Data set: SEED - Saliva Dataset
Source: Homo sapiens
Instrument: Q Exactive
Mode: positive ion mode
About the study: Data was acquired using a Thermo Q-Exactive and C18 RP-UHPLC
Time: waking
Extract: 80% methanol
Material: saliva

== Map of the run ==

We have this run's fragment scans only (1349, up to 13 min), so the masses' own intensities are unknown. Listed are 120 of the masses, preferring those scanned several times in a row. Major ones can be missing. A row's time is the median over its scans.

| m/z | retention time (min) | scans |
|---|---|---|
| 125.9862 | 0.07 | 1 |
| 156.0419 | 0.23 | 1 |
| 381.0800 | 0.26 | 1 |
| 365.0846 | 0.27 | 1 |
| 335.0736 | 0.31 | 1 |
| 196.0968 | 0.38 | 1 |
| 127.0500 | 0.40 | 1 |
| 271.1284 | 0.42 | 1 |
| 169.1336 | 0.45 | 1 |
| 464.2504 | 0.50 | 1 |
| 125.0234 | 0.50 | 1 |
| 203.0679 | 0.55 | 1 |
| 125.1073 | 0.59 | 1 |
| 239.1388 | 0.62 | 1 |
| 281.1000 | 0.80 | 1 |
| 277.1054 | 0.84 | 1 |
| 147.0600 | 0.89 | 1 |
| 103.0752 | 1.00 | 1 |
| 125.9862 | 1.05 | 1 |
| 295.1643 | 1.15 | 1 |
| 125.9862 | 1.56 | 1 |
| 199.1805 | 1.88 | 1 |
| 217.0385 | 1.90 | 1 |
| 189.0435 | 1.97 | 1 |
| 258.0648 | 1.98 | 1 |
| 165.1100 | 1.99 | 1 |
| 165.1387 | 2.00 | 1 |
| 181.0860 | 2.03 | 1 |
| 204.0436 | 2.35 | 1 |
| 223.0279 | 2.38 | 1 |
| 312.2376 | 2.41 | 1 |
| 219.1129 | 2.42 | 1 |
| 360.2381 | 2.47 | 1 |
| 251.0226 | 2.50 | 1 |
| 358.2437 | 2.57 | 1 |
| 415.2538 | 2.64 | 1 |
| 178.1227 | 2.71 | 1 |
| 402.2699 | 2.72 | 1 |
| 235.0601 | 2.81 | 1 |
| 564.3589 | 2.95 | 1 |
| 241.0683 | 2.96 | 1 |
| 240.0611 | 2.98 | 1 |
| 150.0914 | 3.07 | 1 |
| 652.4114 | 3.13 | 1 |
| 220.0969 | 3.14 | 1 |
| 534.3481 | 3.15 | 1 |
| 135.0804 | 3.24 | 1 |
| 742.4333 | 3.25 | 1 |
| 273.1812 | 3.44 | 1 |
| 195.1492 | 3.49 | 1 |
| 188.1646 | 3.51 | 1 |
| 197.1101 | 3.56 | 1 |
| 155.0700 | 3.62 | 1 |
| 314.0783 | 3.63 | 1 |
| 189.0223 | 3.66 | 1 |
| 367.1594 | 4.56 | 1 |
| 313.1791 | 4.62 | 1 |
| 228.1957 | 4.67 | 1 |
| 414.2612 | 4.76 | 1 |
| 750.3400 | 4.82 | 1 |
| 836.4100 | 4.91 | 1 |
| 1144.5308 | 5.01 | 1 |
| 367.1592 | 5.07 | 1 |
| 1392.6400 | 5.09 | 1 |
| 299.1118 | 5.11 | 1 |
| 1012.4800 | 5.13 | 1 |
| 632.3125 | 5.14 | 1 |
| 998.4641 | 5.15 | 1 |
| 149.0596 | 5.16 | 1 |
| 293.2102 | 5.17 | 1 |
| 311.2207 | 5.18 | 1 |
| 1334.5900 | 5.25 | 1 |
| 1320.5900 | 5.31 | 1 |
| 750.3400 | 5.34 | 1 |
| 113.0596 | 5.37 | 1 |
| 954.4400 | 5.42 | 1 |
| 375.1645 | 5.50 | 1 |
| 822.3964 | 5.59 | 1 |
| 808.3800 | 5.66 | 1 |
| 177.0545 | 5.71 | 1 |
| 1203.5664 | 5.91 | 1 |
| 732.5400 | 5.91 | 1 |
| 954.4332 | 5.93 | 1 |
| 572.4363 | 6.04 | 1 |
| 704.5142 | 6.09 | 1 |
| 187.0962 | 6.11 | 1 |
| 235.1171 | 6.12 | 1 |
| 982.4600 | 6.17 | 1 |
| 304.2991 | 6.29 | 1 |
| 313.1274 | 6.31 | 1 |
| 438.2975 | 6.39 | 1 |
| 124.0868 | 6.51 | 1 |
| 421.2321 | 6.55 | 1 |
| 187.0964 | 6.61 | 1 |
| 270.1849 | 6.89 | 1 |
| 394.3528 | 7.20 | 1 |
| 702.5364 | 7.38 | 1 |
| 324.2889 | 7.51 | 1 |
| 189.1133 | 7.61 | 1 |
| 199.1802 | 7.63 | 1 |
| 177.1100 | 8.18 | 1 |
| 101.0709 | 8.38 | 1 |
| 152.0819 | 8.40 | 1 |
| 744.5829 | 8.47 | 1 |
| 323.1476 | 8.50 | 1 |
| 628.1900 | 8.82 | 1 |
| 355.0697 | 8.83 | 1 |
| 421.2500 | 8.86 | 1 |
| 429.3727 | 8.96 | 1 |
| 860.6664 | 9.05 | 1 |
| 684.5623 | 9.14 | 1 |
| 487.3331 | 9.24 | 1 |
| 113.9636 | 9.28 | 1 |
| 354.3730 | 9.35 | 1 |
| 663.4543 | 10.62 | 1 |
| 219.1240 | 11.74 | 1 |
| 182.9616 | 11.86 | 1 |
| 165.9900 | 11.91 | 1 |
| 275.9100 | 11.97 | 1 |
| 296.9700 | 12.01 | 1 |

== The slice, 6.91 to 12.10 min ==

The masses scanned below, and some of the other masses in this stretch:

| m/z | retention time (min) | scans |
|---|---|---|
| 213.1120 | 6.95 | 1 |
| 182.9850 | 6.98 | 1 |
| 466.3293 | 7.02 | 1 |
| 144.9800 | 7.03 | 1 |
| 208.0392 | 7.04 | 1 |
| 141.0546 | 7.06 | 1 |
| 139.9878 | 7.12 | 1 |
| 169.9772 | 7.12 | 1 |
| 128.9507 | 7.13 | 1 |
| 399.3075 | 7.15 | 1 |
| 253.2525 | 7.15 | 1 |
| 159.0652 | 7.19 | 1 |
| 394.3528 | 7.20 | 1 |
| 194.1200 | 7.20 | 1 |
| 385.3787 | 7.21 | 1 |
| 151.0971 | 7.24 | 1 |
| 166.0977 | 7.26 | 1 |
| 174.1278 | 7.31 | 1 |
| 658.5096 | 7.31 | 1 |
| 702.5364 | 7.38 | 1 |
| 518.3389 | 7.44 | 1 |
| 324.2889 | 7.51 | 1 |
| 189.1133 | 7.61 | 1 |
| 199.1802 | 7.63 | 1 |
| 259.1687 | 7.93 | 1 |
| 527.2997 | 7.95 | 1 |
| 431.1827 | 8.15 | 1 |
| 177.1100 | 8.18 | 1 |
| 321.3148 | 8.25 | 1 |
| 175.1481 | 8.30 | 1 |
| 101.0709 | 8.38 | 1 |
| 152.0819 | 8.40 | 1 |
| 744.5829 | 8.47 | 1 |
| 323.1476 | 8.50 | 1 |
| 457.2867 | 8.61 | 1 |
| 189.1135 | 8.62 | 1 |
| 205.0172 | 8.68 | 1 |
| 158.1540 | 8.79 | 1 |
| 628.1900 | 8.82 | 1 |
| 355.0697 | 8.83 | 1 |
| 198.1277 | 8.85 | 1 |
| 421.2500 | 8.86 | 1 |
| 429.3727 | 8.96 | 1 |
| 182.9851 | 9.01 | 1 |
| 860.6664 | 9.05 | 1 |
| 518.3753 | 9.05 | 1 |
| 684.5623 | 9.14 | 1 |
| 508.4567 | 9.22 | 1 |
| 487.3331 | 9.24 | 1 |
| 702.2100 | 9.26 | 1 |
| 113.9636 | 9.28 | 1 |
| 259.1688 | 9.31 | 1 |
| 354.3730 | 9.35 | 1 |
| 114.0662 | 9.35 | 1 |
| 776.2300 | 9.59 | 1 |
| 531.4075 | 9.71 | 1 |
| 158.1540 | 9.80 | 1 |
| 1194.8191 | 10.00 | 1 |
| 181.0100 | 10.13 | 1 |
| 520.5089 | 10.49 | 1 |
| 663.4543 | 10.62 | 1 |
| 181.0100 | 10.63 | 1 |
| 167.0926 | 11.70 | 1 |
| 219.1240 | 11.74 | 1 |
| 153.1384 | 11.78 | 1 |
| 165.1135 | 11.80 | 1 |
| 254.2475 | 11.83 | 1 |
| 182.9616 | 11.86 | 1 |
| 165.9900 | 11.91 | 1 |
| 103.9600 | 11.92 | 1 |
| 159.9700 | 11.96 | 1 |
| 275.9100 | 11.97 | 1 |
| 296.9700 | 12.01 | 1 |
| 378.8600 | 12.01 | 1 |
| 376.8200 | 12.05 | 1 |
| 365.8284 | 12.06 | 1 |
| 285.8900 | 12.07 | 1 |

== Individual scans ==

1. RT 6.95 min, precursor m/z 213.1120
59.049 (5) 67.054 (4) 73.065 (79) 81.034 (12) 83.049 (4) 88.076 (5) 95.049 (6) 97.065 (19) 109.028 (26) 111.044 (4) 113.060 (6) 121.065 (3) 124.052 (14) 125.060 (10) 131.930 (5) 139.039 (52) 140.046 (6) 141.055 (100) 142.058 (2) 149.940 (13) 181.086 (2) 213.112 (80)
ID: Likely formula C11H16O4 ([M+H]+, ion C11H17O4+).
Peak formulas, by exact mass: 213.112 = C11H17O4+ (precursor); 141.055 = C7H9O3+ loss of C4H8O; 139.039 = C7H7O3+ loss of C4H10O; 125.060 = C7H9O2+ loss of C4H8O2; 124.052 = C7H8O2+•; 113.060 = C6H9O2+; 109.028 = C6H5O2+; 97.065 = C6H9O+; 95.049 = C6H7O+; 83.049 = C5H7O+; 81.034 = C5H5O+; 73.065 = C4H9O+; 67.054 = C5H7+; 59.049 = C3H7O+

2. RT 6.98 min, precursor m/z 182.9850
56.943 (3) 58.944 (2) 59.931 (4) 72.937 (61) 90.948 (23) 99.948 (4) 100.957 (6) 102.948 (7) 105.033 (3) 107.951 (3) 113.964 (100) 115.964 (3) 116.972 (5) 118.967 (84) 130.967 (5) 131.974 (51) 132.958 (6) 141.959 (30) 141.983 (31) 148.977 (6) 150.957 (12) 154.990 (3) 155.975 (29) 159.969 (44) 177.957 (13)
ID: Reads as inorganic or metal-containing ion.

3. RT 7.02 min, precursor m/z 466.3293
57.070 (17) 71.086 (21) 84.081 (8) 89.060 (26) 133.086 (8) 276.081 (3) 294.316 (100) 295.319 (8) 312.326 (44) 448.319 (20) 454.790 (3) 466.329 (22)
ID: Likely formula C23H48NO6P ([M+H]+, ion C23H49NO6P+). Class: Glycerophospholipids.
Peak formulas, by exact mass: 466.329 = C23H49NO6P+ (precursor); 448.319 = C23H47NO5P+ loss of H2O; 312.326 = C20H42NO+; 294.316 = C20H40N+; 84.081 = C5H10N+; 71.086 = C5H11+; 57.070 = C4H9+
Possible structures for C23H48NO6P [M+H]+ (probability): CCCCCCCCC=CCCCCCCCCC(CN)OP(=O)(O)OCC(O)CO, p=4%; CCCCCCCCC=CCCCCCCCCNCCOP(=O)(O)OCC(O)CO (in silico), p=4%; other, p=92%

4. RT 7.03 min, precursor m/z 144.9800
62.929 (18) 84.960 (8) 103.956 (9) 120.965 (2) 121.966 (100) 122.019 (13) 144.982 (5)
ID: Reads as inorganic or metal-containing ion.

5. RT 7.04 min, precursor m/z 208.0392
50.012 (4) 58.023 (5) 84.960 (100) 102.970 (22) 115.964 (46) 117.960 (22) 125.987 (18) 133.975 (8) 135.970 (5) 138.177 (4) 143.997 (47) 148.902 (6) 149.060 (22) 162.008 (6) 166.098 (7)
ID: Probably not a sample metabolite as such: calcium adduct ion, CaC7H10N3O2+.

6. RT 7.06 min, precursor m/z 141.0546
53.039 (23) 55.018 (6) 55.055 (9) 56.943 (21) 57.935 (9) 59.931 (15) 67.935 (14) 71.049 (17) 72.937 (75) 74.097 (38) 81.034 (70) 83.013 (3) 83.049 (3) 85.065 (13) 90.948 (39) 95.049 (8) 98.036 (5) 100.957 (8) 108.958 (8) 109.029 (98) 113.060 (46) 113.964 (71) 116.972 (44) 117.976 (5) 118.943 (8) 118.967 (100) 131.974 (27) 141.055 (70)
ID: Likely formula C7H8O3 ([M+H]+, ion C7H9O3+). Some main peaks are unassigned, so the spectrum may be mixed.

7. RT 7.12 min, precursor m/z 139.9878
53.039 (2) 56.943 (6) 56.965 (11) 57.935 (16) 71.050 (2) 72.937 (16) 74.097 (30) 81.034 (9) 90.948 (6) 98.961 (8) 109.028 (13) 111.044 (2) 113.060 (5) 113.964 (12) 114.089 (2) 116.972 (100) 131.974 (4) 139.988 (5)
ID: Reads as inorganic or metal-containing ion.

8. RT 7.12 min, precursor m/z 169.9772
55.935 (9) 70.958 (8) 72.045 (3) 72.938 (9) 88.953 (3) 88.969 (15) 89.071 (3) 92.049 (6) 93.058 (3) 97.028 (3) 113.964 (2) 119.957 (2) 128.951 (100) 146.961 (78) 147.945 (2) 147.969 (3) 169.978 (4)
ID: Reads as inorganic or metal-containing ion.

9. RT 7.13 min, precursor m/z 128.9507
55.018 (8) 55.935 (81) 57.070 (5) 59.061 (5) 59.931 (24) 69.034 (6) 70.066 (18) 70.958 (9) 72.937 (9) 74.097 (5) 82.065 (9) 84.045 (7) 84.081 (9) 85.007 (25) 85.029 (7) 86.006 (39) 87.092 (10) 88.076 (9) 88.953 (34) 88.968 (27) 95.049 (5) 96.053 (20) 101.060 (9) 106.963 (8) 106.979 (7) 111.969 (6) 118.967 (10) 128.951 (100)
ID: Reads as inorganic or metal-containing ion. A better scan would help confirm this.

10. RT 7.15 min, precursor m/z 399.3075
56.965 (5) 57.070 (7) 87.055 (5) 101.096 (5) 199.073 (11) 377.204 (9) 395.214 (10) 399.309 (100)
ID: Composition C21H44NaO5+; not identified further. Another ion of the same compound would help confirm this.

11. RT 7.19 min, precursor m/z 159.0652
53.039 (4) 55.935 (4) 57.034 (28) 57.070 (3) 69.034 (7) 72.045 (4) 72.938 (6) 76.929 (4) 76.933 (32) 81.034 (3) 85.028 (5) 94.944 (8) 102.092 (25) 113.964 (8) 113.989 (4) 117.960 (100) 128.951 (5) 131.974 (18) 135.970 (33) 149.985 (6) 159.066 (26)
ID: Best ion formula, uncertain: C7H11O4+. A better scan would help confirm this.

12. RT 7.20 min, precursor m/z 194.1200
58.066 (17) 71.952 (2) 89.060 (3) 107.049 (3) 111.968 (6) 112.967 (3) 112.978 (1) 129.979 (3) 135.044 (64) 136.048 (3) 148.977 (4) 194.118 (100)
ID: Likely formula C11H15NO2 ([M+H]+, ion C11H16NO2+).
Peak formulas, by exact mass: 194.118 = C11H16NO2+ (precursor); 135.044 = C8H7O2+ loss of C3H9N; 107.049 = C7H7O+ loss of C4H9NO; 58.066 = C3H8N+
Possible structures for C11H15NO2 [M+H]+ (probability): Butyl 4-aminobenzoate, CCCCOC(=O)c1ccc(N)cc1, p=35%; pentyl pyridine-4-carboxylate, CCCCCOC(=O)c1ccncc1, p=4%; other, p=61%

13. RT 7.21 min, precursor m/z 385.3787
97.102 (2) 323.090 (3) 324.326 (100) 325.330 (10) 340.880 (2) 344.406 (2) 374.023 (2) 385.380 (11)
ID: Tentatively N,N-dimethyl-3-(octadecanoylamino)propan-1-amine oxide, CCCCCCCCCCCCCCCCCC(=O)NCCC[N+](C)(C)[O-] or a related isomer (C23H48N2O2, [M+H]+). Class: Fatty Acyls. A better scan would help confirm this.
Peak formulas, by exact mass: 385.380 = C23H49N2O2+ (precursor); 324.326 = C21H42NO+ loss of C2H7NO

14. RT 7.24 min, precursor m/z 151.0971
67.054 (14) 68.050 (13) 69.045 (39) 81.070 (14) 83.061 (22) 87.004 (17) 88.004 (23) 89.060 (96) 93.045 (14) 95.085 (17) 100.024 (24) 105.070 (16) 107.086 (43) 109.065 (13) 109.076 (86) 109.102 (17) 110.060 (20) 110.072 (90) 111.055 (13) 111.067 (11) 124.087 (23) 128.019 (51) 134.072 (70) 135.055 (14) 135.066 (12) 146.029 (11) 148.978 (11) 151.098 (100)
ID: Best ion formula, uncertain: C7H11N4+.

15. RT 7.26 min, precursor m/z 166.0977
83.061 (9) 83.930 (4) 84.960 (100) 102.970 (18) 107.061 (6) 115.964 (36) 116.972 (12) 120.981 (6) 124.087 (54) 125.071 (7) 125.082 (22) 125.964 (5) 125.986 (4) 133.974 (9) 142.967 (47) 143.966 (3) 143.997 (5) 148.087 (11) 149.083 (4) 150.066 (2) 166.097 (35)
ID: Best ion formula, uncertain: C8H12N3O+. Some main peaks are unassigned, so the spectrum may be mixed.

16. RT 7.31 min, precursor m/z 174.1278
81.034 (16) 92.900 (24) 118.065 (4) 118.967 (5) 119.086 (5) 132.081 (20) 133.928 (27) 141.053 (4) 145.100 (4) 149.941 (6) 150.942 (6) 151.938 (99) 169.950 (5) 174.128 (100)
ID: Best ion formula, uncertain: C12H16N+.

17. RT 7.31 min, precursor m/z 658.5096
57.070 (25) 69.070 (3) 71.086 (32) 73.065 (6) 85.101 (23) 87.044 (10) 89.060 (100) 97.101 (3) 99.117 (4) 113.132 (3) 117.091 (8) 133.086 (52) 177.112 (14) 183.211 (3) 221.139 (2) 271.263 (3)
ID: Tentatively C13-Alcohol-10-ethoxylate, CCCCCCCCCCCCCOCCOCCOCCOCCOCCOCCOCCOCCOCCOCCO or a related isomer (C33H68O11, [M+NH4]+).
Peak formulas, by exact mass: 177.112 = C8H17O4+; 133.086 = C6H13O3+; 117.091 = C6H13O2+; 89.060 = C4H9O2+; 87.044 = C4H7O2+; 85.101 = C6H13+; 73.065 = C4H9O+; 71.086 = C5H11+; 57.070 = C4H9+
Possible structures for C33H68O11 [M+NH4]+ (probability): C13-Alcohol-10-ethoxylate, CCCCCCCCCCCCCOCCOCCOCCOCCOCCOCCOCCOCCOCCOCCO, p=38%; CC(C)CCCCCCCCCCOCCOCCOCCOCCOCCOCCOCCOCCOCCOCCO, p=4%; other, p=58%

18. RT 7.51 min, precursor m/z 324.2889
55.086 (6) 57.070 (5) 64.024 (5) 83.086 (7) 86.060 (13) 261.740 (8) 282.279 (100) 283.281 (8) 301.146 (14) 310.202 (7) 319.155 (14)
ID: Ranked ion formulas (unconfirmed): C20H38NO2+, score 0.44. Losses from the precursor: C2H2O to 282.279. Fragments with one fitting formula: 86.060 C4H8NO+, 83.086 C6H11+, 57.070 C4H9+.

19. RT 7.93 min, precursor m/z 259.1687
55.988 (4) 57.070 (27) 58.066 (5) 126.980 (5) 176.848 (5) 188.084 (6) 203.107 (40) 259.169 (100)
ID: Best ion formula, uncertain: C17H23O2+. A better scan would help confirm this.
Peak formulas, by exact mass: 259.169 = C17H23O2+ (precursor); 203.107 = C13H15O2+ loss of C4H8; 188.084 = C12H12O2+•; 57.070 = C4H9+

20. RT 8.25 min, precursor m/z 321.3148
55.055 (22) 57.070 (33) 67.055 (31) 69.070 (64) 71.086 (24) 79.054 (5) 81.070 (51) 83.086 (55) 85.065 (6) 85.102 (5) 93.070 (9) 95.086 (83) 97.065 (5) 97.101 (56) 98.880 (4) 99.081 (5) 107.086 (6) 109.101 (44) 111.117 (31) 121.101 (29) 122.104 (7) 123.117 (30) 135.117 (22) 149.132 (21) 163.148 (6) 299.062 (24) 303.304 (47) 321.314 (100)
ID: Likely formula C22H42O2 ([M+H-H2O]+, ion C22H41O+). Class: Fatty Acyls.
Peak formulas, by exact mass: 321.314 = C22H41O+ (precursor); 303.304 = C22H39+ loss of H2O; 163.148 = C12H19+; 149.132 = C11H17+; 135.117 = C10H15+; 123.117 = C9H15+; 121.101 = C9H13+; 111.117 = C8H15+; 109.101 = C8H13+; 107.086 = C8H11+; 99.081 = C6H11O+; 97.101 = C7H13+; 97.065 = C6H9O+; 95.086 = C7H11+; 93.070 = C7H9+; 85.102 = C6H13+; 85.065 = C5H9O+; 83.086 = C6H11+; 81.070 = C6H9+; 79.054 = C6H7+; 71.086 = C5H11+; 69.070 = C5H9+; 67.055 = C5H7+; 57.070 = C4H9+; 55.055 = C4H7+

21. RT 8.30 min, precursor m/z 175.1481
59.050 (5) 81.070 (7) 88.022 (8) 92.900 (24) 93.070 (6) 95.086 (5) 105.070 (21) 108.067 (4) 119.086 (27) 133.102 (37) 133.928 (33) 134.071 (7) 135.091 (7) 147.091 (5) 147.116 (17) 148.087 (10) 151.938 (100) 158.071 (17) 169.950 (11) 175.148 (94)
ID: Composition C13H19+; not identified further. Another ion of the same compound would help confirm this.

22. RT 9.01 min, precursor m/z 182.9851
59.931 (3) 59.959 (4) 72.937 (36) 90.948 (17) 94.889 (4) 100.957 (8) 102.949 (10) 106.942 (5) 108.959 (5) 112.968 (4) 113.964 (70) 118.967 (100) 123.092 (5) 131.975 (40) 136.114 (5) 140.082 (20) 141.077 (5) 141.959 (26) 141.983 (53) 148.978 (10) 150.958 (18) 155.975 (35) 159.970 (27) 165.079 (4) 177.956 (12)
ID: Reads as inorganic or metal-containing ion.

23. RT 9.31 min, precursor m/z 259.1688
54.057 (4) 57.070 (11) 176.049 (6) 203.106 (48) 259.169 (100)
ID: Likely formula C17H22O2 ([M+H]+, ion C17H23O2+).
Peak formulas, by exact mass: 259.169 = C17H23O2+ (precursor); 203.106 = C13H15O2+ loss of C4H8; 57.070 = C4H9+
Possible structures for C17H22O2 [M+H]+ (probability): CC(C)=CC(=O)c1cc2c(c(C(C)(C)C)c1)OCC2, p=14%; other, p=86%

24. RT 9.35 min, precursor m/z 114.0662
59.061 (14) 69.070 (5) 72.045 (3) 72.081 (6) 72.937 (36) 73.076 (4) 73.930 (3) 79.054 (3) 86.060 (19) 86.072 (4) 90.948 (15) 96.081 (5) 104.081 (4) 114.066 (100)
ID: Best ion formula, uncertain: C4H8N3O+.

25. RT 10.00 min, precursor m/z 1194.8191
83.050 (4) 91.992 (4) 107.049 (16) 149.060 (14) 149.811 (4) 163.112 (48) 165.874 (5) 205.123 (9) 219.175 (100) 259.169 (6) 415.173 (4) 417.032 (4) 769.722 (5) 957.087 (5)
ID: Likely Antioxidant 1010, CC(C)(C)c1cc(CCC(=O)OCC(COC(=O)CCc2cc(C(C)(C)C)c(O)c(C(C)(C)C)c2)(COC(=O)CCc2cc(C(C)(C)C)c(O)c(C(C)(C)C)c2)COC(=O)CCc2cc(C(C)(C)C)c(O)c(C(C)(C)C)c2)cc(C(C)(C)C)c1O (C73H108O12, [M+NH4]+).
Peak formulas, by exact mass: 769.722 = C55H93O+; 259.169 = C17H23O2+; 219.175 = C15H23O+ (piece *Cc1cc(C(C)(C)C)c(O)c(C(C)(C)C)c1); 205.123 = C13H17O2+; 163.112 = C11H15O+; 149.060 = C9H9O2+; 107.049 = C7H7O+ hydroxybenzyl; 83.050 = C5H7O+
Possible structures for C73H108O12 [M+NH4]+ (probability): Antioxidant 1010, CC(C)(C)c1cc(CCC(=O)OCC(COC(=O)CCc2cc(C(C)(C)C)c(O)c(C(C)(C)C)c2)(COC(=O)CCc2cc(C(C)(C)C)c(O)c(C(C)(C)C)c2)COC(=O)CCc2cc(C(C)(C)C)c(O)c(C(C)(C)C)c2)cc(C(C)(C)C)c1O, p=89%; other, p=11%

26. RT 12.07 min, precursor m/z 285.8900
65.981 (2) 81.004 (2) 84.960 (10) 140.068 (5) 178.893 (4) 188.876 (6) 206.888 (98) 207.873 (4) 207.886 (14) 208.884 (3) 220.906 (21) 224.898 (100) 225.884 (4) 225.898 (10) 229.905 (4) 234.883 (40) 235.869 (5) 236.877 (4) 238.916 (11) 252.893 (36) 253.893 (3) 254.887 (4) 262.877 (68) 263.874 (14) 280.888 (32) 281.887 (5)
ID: Reads as inorganic or metal-containing ion.

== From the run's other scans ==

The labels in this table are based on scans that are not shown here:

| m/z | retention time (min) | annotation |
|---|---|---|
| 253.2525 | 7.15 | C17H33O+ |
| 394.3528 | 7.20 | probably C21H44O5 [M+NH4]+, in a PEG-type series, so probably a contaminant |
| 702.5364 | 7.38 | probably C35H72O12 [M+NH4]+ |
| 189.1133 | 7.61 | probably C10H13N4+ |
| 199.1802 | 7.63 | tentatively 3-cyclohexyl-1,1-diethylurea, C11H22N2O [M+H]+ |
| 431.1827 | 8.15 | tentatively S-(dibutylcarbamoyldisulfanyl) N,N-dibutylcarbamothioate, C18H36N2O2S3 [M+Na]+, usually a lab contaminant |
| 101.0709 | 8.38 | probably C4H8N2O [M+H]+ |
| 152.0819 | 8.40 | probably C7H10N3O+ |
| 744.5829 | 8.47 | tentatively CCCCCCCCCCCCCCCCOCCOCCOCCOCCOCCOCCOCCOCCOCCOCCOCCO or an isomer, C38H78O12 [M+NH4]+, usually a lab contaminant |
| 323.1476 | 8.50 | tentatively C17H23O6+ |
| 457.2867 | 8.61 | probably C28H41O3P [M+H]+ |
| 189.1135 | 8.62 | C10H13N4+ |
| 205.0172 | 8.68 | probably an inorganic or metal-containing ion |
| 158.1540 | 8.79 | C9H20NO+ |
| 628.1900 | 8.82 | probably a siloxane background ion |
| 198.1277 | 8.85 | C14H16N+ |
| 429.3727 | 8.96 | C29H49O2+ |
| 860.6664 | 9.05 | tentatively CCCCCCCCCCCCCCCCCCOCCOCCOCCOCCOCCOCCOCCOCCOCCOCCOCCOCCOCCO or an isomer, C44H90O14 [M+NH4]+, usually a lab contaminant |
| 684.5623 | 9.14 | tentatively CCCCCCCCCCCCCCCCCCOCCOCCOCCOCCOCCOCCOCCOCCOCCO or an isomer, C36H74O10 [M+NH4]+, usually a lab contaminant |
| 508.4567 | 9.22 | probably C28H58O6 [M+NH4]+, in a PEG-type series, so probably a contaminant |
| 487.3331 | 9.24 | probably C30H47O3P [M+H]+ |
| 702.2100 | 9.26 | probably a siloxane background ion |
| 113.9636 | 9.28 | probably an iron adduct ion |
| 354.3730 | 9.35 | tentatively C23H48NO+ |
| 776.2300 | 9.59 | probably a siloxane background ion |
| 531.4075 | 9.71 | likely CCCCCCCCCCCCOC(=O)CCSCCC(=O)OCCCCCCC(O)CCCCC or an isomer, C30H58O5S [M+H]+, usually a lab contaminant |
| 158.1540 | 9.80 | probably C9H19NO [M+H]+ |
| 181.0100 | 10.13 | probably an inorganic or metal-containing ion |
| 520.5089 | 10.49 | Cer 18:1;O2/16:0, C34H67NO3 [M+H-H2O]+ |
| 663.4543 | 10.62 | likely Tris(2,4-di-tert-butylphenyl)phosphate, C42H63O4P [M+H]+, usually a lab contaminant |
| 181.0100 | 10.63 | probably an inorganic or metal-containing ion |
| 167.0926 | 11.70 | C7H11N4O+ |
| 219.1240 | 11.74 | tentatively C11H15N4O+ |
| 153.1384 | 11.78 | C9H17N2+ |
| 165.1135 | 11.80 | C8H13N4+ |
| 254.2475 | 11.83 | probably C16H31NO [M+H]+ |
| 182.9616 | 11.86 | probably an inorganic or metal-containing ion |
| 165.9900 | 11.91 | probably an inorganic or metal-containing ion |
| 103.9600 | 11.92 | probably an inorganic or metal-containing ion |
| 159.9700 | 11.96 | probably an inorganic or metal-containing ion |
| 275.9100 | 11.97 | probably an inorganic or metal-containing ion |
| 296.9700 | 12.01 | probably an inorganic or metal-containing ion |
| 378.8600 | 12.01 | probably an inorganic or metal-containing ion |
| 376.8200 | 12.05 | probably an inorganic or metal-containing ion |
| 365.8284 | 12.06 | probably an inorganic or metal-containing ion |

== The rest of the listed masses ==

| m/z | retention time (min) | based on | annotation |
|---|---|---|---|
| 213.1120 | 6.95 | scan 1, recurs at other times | probably C11H16O4 [M+H]+ (perhaps background, or a peak's tail) |
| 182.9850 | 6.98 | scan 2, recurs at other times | probably an inorganic or metal-containing ion (perhaps background, or a peak's tail) |
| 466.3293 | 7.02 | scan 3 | probably C23H48NO6P [M+H]+ |
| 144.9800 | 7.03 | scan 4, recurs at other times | probably an inorganic or metal-containing ion (perhaps background, or a peak's tail) |
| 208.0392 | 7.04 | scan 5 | probably a calcium adduct ion |
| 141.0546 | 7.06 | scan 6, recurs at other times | probably C7H8O3 [M+H]+ (the spectrum may be mixed) (perhaps background, or a peak's tail) |
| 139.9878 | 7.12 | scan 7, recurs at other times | probably an inorganic or metal-containing ion (perhaps background, or a peak's tail) |
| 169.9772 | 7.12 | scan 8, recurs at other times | probably an inorganic or metal-containing ion (perhaps background, or a peak's tail) |
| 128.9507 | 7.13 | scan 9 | probably an inorganic or metal-containing ion |
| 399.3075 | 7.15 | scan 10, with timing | probably [M+Na]+ of the molecule that gives 394.3528 (C21H44O5), in a PEG-type series, so probably a contaminant |
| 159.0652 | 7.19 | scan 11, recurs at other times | tentatively C7H11O4+ (perhaps background, or a peak's tail) |
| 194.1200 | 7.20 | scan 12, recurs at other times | probably C11H15NO2 [M+H]+ (perhaps background, or a peak's tail) |
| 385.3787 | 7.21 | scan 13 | tentatively N,N-dimethyl-3-(octadecanoylamino)propan-1-amine oxide or an isomer, C23H48N2O2 [M+H]+, usually a lab contaminant |
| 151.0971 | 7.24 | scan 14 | tentatively C7H11N4+ |
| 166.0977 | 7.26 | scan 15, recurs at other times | tentatively C8H12N3O+ (the spectrum may be mixed) (perhaps background, or a peak's tail) |
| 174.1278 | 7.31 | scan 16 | tentatively C12H16N+ |
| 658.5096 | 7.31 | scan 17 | tentatively C13-Alcohol-10-ethoxylate or an isomer, C33H68O11 [M+NH4]+, usually a lab contaminant |
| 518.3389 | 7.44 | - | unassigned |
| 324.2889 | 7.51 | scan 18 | unassigned |
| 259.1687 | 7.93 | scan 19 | tentatively C17H23O2+ |
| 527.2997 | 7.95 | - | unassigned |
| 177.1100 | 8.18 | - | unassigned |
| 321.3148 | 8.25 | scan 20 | probably C22H42O2 [M+H-H2O]+ |
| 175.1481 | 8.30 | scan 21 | probably C13H19+ |
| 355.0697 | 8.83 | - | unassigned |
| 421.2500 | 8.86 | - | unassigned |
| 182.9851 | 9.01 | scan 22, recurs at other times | probably an inorganic or metal-containing ion (perhaps background, or a peak's tail) |
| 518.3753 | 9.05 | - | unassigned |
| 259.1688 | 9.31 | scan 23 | probably C17H22O2 [M+H]+ |
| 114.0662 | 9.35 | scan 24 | tentatively C4H8N3O+ |
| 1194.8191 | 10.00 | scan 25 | likely Antioxidant 1010, C73H108O12 [M+NH4]+, usually a lab contaminant |
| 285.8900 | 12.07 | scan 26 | probably an inorganic or metal-containing ion |

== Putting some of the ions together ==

- At 7.20 min, 2 masses probably come from one molecule, C21H44O5, in a PEG-type series, so probably a contaminant: 394.3528 [M+NH4]+ and 399.3075 [M+Na]+.